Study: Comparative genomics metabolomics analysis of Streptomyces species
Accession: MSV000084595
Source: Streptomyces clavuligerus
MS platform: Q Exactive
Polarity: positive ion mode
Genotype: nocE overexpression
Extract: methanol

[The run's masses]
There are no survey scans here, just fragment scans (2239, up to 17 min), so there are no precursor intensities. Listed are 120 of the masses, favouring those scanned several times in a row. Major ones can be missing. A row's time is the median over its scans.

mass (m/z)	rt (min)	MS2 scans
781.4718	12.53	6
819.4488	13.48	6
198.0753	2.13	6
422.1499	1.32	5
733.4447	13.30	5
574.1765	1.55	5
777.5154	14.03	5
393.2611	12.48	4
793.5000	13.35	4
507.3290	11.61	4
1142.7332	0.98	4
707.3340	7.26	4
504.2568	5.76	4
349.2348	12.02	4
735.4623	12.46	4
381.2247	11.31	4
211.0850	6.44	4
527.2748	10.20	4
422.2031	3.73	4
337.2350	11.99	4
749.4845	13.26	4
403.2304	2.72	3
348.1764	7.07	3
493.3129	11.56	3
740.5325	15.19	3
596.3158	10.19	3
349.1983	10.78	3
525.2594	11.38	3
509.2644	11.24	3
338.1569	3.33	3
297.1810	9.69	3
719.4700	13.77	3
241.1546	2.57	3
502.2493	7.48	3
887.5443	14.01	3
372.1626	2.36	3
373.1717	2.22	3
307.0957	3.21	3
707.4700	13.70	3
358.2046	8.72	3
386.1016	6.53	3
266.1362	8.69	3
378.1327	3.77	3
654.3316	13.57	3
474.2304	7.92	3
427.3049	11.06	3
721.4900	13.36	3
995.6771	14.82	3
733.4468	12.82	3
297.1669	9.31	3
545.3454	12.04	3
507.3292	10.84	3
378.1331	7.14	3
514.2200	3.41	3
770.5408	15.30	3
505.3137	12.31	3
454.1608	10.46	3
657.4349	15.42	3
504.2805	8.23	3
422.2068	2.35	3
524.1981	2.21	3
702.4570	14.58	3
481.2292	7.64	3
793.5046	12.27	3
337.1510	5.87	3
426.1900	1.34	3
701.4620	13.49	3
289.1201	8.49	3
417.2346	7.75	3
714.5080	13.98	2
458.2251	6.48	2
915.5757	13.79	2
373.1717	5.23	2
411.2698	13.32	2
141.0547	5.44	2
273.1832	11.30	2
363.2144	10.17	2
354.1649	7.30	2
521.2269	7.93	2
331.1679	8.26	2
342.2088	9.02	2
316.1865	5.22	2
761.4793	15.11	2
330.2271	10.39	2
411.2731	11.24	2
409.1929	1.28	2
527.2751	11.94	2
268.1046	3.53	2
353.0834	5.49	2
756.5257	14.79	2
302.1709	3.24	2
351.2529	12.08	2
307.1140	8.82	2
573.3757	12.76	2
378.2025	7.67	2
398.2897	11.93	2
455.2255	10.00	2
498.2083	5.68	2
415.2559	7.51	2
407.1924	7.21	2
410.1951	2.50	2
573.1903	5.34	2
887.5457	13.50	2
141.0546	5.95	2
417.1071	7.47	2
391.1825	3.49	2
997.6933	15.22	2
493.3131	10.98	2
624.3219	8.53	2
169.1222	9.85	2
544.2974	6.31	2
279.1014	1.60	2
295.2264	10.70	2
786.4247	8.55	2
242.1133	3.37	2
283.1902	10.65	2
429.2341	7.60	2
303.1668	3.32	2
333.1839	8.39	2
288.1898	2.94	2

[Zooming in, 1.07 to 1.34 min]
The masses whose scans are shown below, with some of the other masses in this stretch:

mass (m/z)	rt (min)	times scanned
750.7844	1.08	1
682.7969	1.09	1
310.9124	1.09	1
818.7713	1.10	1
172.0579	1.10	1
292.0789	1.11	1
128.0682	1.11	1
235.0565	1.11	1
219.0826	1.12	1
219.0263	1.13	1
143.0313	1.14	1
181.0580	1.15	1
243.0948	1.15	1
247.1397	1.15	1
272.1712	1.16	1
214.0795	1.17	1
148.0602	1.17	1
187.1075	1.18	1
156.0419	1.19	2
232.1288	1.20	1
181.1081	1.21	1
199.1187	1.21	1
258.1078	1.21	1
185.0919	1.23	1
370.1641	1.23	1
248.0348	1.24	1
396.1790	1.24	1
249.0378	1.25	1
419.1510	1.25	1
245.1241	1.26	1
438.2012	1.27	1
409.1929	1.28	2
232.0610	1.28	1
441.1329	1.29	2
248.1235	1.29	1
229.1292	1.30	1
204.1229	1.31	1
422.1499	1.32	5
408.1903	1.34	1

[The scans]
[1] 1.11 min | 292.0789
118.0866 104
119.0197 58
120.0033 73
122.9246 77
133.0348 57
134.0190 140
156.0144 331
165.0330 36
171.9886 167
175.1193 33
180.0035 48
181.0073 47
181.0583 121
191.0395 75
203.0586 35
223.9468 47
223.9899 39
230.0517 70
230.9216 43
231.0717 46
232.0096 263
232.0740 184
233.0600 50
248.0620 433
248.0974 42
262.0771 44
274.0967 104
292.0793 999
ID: Low-mass fragments fit 118.0866 C5H12NO2+. Formula: undetermined. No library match.

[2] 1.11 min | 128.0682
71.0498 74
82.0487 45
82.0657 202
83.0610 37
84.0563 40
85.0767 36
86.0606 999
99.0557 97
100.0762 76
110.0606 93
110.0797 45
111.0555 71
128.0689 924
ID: Low-mass fragments fit 99.0557 C4H7N2O+, 86.0606 C4H8NO+. Formula: undetermined. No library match.

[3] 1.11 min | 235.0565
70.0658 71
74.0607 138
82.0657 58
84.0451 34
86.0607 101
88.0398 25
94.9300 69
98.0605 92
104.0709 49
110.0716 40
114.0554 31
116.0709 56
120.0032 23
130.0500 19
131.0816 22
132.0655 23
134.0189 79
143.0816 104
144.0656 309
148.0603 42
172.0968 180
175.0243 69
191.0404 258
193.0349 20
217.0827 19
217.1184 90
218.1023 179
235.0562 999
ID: Tentative composition C6H13KN4NaO2+. This ion alone may not settle the call.

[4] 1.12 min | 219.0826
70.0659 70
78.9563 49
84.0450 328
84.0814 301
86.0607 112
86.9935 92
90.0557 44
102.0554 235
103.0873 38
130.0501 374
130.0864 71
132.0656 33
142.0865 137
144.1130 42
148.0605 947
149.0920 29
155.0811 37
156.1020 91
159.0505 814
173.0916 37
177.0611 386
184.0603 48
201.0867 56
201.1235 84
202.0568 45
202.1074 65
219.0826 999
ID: Formula: undetermined. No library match.

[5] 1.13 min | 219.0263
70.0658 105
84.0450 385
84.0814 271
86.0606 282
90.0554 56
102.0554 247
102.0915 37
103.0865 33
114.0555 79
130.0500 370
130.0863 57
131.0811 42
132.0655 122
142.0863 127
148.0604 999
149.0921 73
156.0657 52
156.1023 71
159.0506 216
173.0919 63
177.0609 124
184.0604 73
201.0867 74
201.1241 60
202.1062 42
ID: Low-mass fragments fit 130.0500 C5H8NO3+, 102.0554 C4H8NO2+, 90.0554 C3H8NO2+, 86.0606 C4H8NO+. Formula: undetermined. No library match.

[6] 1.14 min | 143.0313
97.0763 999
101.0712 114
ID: Formula: undetermined. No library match.

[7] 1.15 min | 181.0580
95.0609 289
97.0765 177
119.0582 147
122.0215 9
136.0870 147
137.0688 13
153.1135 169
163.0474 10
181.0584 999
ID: [M+Na]+ of C6H10N2O3; best candidate, uncertain: 5-hydroxyectoine, CC1=NC(C(=O)O)C(O)CN1. This ion alone may not settle the call.
Assigned peaks:
- 95.0609: C5H7N2+ (CH3NaO3 lost)
- 97.0765: C5H9N2+ (CHNaO3 lost)
- 119.0582: C5H8N2Na+ (CH2O3 lost)
- 137.0688: C5H10N2NaO+ (CO2 lost)
- 181.0584: C6H10N2NaO3+ (precursor)

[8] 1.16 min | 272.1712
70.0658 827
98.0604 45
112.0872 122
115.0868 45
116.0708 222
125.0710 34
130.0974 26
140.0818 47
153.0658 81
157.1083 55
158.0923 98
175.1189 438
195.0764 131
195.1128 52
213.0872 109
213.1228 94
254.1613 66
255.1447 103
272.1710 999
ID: [M+H]+ of C11H21N5O3; a weak lead is Prolylarginine, N=C(N)NCCCC(NC(=O)C1CCCN1)C(=O)O or something close to it.
Assigned peaks:
- 70.0658: C4H8N+
- 98.0604: C5H8NO+
- 112.0872: C5H10N3+
- 115.0868: C5H11N2O+
- 116.0708: C5H10NO2+
- 125.0710: C6H9N2O+
- 140.0818: C6H10N3O+
- 153.0658: C7H9N2O2+
- 157.1083: C6H13N4O+
- 158.0923: C6H12N3O2+
- 175.1189: C6H15N4O2+ (C5H7NO lost)
- 195.1128: C10H15N2O2+ (CH7N3O lost)
- 213.1228: C10H17N2O3+ (CH5N3 lost)
- 254.1613: C11H20N5O2+ (H2O lost)
- 255.1447: C11H19N4O3+ (NH3 lost)
- 272.1710: C11H22N5O3+ (precursor)

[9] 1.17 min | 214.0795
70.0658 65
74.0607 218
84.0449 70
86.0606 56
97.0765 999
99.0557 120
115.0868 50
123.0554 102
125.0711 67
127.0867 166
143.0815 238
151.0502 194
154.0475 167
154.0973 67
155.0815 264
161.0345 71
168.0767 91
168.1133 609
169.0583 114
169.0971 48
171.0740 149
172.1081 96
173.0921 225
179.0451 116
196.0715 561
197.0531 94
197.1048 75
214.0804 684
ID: [M+Na]+ of C6H13N3O4; best candidate, uncertain: 4-Hydroxycitrulline, NC(=O)NCC(O)CC(N)C(=O)O. This scan alone may not settle the call.
Assigned peaks:
- 70.0658: C4H8N+
- 74.0607: C3H8NO+
- 84.0449: C4H6NO+
- 86.0606: C4H8NO+
- 97.0765: C5H9N2+
- 99.0557: C4H7N2O+
- 115.0868: C5H11N2O+ (CH2NNaO3 lost)
- 123.0554: C6H7N2O+
- 125.0711: C6H9N2O+
- 127.0867: C6H11N2O+ (H2NNaO3 lost)
- 143.0815: C6H11N2O2+ (H2NNaO2 lost)
- 154.0475: C5H9NNaO3+ (CH4N2O lost)
- 169.0583: C5H10N2NaO3+ (CH3NO lost)
- 171.0740: C5H12N2NaO3+ (HNCO lost)
- 197.0531: C6H10N2NaO4+ (NH3 lost)
- 214.0804: C6H13N3NaO4+ (precursor)
Candidates for C6H13N3O4 [M+Na]+, with the chance of each:
- 4-Hydroxycitrulline, NC(=O)NCC(O)CC(N)C(=O)O, p=58%
- something else, p=42%

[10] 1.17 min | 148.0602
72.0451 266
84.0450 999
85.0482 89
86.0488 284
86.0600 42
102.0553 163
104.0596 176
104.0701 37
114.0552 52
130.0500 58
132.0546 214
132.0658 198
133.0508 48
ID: Likely glutamic acid, NC(CCC(=O)O)C(=O)O (C5H9NO4, [M+H]+).
Assigned peaks:
- 72.0451: C3H6NO+ (C2H4O3 lost)
- 84.0450: C4H6NO+ (CH2O2 + H2O lost)
- 86.0600: C4H8NO+ (CH2O3 lost)
- 102.0553: C4H8NO2+ (CH2O2 lost)
- 130.0500: C5H8NO3+ (H2O lost)
Candidates for C5H9NO4 [M+H]+, with the chance of each:
- glutamic acid, NC(CCC(=O)O)C(=O)O, p=80%
- something else, p=20%

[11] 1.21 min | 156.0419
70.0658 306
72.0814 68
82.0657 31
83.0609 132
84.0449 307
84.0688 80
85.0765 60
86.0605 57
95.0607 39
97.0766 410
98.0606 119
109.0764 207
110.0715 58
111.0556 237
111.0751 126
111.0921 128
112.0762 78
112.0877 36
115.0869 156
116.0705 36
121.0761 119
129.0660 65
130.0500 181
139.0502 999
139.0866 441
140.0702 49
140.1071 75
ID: Low-mass fragments fit 84.0449 C4H6NO+, 72.0814 C4H10N+. Commonly read as 84.0449 (glutamate or glutamine fragment), though other structures fit. Formula: undetermined. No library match.

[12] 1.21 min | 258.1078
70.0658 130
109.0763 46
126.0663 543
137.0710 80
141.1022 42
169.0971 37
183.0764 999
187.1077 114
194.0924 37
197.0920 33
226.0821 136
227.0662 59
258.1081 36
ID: Losses from the precursor: CH4O to 226.0821, C2H5NO2 to 183.0764, C5H8O4 to 126.0663. Tentative formulas, best first: C10H16N3O5+ 0.76. The first would be C10H15N3O5 as [M+H]+. Under C10H16N3O5+: assigned product ions: 227.0662 C9H11N2O5+, 226.0821 C9H12N3O4+, 187.1077 C8H15N2O3+, 183.0764 C8H11N2O3+, 141.1022 C7H13N2O+, 137.0710 C7H9N2O+, 126.0663 C5H8N3O+, 109.0763 C6H9N2+, 70.0658 C4H8N+. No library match.

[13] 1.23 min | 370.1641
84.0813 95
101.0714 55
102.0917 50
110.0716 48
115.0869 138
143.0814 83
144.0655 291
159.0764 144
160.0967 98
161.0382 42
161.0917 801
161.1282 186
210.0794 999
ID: Low-mass fragments fit 161.1282 C7H17N2O2+, 160.0967 C7H14NO3+, 159.0764 C6H11N2O3+, 144.0655 C6H10NO3+, 143.0814 C6H11N2O2+, 115.0869 C5H11N2O+, 102.0917 C5H12NO+, 101.0714 C4H9N2O+, 84.0813 C5H10N+. Formula: undetermined. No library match.

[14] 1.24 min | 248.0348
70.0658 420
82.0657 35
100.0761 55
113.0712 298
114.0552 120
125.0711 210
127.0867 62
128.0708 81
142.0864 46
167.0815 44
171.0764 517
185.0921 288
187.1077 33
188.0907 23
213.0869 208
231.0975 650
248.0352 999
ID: Low-mass fragments fit 128.0708 C6H10NO2+, 125.0711 C6H9N2O+, 114.0552 C5H8NO2+, 113.0712 C5H9N2O+, 100.0761 C5H10NO+, 82.0657 C5H8N+. Formula: undetermined. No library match.

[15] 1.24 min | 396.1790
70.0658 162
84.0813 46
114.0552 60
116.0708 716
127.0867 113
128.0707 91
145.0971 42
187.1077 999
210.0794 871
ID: Low-mass fragments fit 128.0707 C6H10NO2+, 127.0867 C6H11N2O+, 116.0708 C5H10NO2+, 114.0552 C5H8NO2+. Formula: undetermined. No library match.

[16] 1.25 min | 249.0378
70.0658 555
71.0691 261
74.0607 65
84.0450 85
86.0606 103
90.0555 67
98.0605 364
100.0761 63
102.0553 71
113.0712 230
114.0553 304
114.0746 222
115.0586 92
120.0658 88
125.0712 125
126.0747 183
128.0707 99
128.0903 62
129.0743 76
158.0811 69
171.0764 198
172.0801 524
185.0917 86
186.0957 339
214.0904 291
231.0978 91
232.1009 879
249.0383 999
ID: Low-mass fragments fit 120.0658 C4H10NO3+, 114.0553 C5H8NO2+, 113.0712 C5H9N2O+, 102.0553 C4H8NO2+, 100.0761 C5H10NO+, 98.0605 C5H8NO+, 90.0555 C3H8NO2+, 86.0606 C4H8NO+, 84.0450 C4H6NO+. Formula: undetermined. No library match.

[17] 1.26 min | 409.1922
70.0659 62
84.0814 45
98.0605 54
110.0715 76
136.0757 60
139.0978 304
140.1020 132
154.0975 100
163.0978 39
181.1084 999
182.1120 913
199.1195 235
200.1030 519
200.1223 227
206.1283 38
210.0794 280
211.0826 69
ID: Low-mass fragments fit 154.0975 C7H12N3O+, 139.0978 C6H11N4+, 136.0757 C8H10NO+, 110.0715 C5H8N3+, 98.0605 C5H8NO+. Formula: undetermined. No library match.

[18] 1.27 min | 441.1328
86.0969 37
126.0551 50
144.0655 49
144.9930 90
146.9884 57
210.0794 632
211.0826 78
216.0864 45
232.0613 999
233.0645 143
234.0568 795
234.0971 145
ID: Tentative composition C14H30N2NaO8S2+.
Assigned peaks:
- 126.0551: C6H8NO2+
- 144.0655: C6H10NO3+
- 144.9930: C3H6NaO3S+
- 210.0794: C7H16NO4S+
- 216.0864: C9H14NO5+
- 234.0971: C9H16NO6+

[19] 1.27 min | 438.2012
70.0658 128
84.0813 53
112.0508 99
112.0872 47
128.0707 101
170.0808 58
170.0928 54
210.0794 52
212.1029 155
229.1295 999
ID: Low-mass fragments fit 170.0928 C7H12N3O2+, 128.0707 C6H10NO2+, 112.0508 C4H6N3O+, 84.0813 C5H10N+. Formula: undetermined. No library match.

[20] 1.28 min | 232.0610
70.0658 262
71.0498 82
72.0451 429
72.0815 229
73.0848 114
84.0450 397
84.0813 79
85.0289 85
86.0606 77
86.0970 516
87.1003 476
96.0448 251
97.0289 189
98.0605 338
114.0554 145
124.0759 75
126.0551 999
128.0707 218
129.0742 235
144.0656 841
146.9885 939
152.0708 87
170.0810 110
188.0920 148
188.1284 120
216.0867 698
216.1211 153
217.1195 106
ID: Likely 3[N-Morpholino]propane sulfonic acid, O=S(=O)(O)CCCN1CCOCC1 (C7H15NO4S, [M+Na]+). This scan alone may not settle the call.
Assigned peaks:
- 70.0658: C4H8N+
- 71.0498: C4H7O+
- 72.0451: C3H6NO+
- 72.0815: C4H10N+
- 84.0450: C4H6NO+
- 84.0813: C5H10N+
- 85.0289: C4H5O2+
- 86.0606: C4H8NO+ from *N1CCOCC1
- 86.0970: C5H12N+
- 96.0448: C5H6NO+
- 97.0289: C5H5O2+
- 98.0605: C5H8NO+
- 114.0554: C5H8NO2+
- 124.0759: C7H10NO+
- 126.0551: C6H8NO2+
- 128.0707: C6H10NO2+
- 144.0656: C6H10NO3+
Candidates for C7H15NO4S [M+Na]+, with the chance of each:
- 3[N-Morpholino]propane sulfonic acid, O=S(=O)(O)CCCN1CCOCC1, p=85%
- something else, p=15%

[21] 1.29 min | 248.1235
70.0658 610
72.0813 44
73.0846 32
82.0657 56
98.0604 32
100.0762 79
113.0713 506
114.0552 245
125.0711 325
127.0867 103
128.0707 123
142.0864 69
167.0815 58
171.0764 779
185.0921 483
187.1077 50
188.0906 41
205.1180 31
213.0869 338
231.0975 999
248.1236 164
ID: [M+H]+ of C9H17N3O5; a weak lead is CC(NC(CCCNC(N)=O)C(=O)O)C(=O)O or something close to it. Likely class: Carboxylic acids and derivatives.
Assigned peaks:
- 70.0658: C4H8N+
- 72.0813: C4H10N+
- 82.0657: C5H8N+
- 100.0762: C5H10NO+
- 113.0713: C5H9N2O+
- 114.0552: C5H8NO2+
- 125.0711: C6H9N2O+
- 127.0867: C6H11N2O+
- 128.0707: C6H10NO2+
- 142.0864: C7H12NO2+
- 167.0815: C8H11N2O2+
- 171.0764: C7H11N2O3+ (C2H7NO2 lost)
- 185.0921: C8H13N2O3+ (CH5NO2 lost)
- 187.1077: C8H15N2O3+ (CH3NO2 lost)
- 213.0869: C9H13N2O4+ (H2O + NH3 lost)
- 231.0975: C9H15N2O5+ (NH3 lost)
- 248.1236: C9H18N3O5+ (precursor)

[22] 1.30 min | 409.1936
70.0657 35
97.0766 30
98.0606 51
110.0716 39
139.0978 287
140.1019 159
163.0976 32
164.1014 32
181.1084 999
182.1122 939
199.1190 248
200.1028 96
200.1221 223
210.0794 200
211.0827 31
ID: Low-mass fragments fit 139.0978 C6H11N4+, 98.0606 C5H8NO+. Formula: undetermined. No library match.

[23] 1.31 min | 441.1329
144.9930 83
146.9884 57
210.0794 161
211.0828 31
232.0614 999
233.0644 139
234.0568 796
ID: Comes out with scan 20, and together they fit one molecule, C7H15NO4S, as [M+Na]+ there and [2M+Na]+ here. So this ion is probably C14H30N2NaO8S2+.
Assigned peaks:
- 144.9930: C3H6NaO3S+
- 210.0794: C7H16NO4S+

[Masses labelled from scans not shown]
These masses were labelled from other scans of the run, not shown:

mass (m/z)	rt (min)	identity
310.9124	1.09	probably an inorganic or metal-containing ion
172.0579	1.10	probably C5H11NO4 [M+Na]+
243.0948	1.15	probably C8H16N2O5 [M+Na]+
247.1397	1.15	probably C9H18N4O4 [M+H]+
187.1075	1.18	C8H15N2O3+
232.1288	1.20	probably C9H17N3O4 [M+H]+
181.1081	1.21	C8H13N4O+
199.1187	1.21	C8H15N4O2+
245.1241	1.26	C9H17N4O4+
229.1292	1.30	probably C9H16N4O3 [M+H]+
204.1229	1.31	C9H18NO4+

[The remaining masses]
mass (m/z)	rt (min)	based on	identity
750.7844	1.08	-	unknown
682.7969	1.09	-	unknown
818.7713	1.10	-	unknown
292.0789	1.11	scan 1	unknown
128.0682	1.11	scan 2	unknown
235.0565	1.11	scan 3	tentatively C6H13KN4NaO2+
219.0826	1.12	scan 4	unknown
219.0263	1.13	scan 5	unknown
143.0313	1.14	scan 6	unknown
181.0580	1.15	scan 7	tentatively 5-hydroxyectoine, C6H10N2O3 [M+Na]+
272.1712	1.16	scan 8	tentatively Prolylarginine or an isomer, C11H21N5O3 [M+H]+
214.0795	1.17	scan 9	tentatively 4-Hydroxycitrulline, C6H13N3O4 [M+Na]+
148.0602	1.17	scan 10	likely glutamic acid, C5H9NO4 [M+H]+
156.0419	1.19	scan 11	unknown
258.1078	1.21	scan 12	unknown
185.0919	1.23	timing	probably [M+H-2H2O]+ of the molecule that gives 243.0948 (C8H16N2O5)
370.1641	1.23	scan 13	unknown
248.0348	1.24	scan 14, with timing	probably [M+K]+ of the molecule that gives 232.0610 (likely 3[N-Morpholino]propane sulfonic acid), usually a lab contaminant
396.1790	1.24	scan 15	unknown
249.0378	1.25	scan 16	unknown
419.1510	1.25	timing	probably [2M+H]+ of the molecule that gives 232.0610 (likely 3[N-Morpholino]propane sulfonic acid), usually a lab contaminant
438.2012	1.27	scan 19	unknown
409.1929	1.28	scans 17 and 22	unknown
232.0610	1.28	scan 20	likely 3[N-Morpholino]propane sulfonic acid, C7H15NO4S [M+Na]+, usually a lab contaminant
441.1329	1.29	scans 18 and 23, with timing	probably [2M+Na]+ of the molecule that gives 232.0610 (likely 3[N-Morpholino]propane sulfonic acid), usually a lab contaminant
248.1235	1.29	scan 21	tentatively CC(NC(CCCNC(N)=O)C(=O)O)C(=O)O or an isomer, C9H17N3O5 [M+H]+
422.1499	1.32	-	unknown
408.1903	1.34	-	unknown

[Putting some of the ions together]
- At 1.15 min, 2 masses probably come from one molecule, C8H16N2O5: 243.0948 [M+Na]+ and 185.0919 [M+H-2H2O]+.
- At 1.28 min, 4 masses probably come from one molecule, likely 3[N-Morpholino]propane sulfonic acid (C7H15NO4S), usually a lab contaminant: 232.0610 [M+Na]+, 248.0348 [M+K]+, 419.1510 [2M+H]+ and 441.1329 [2M+Na]+.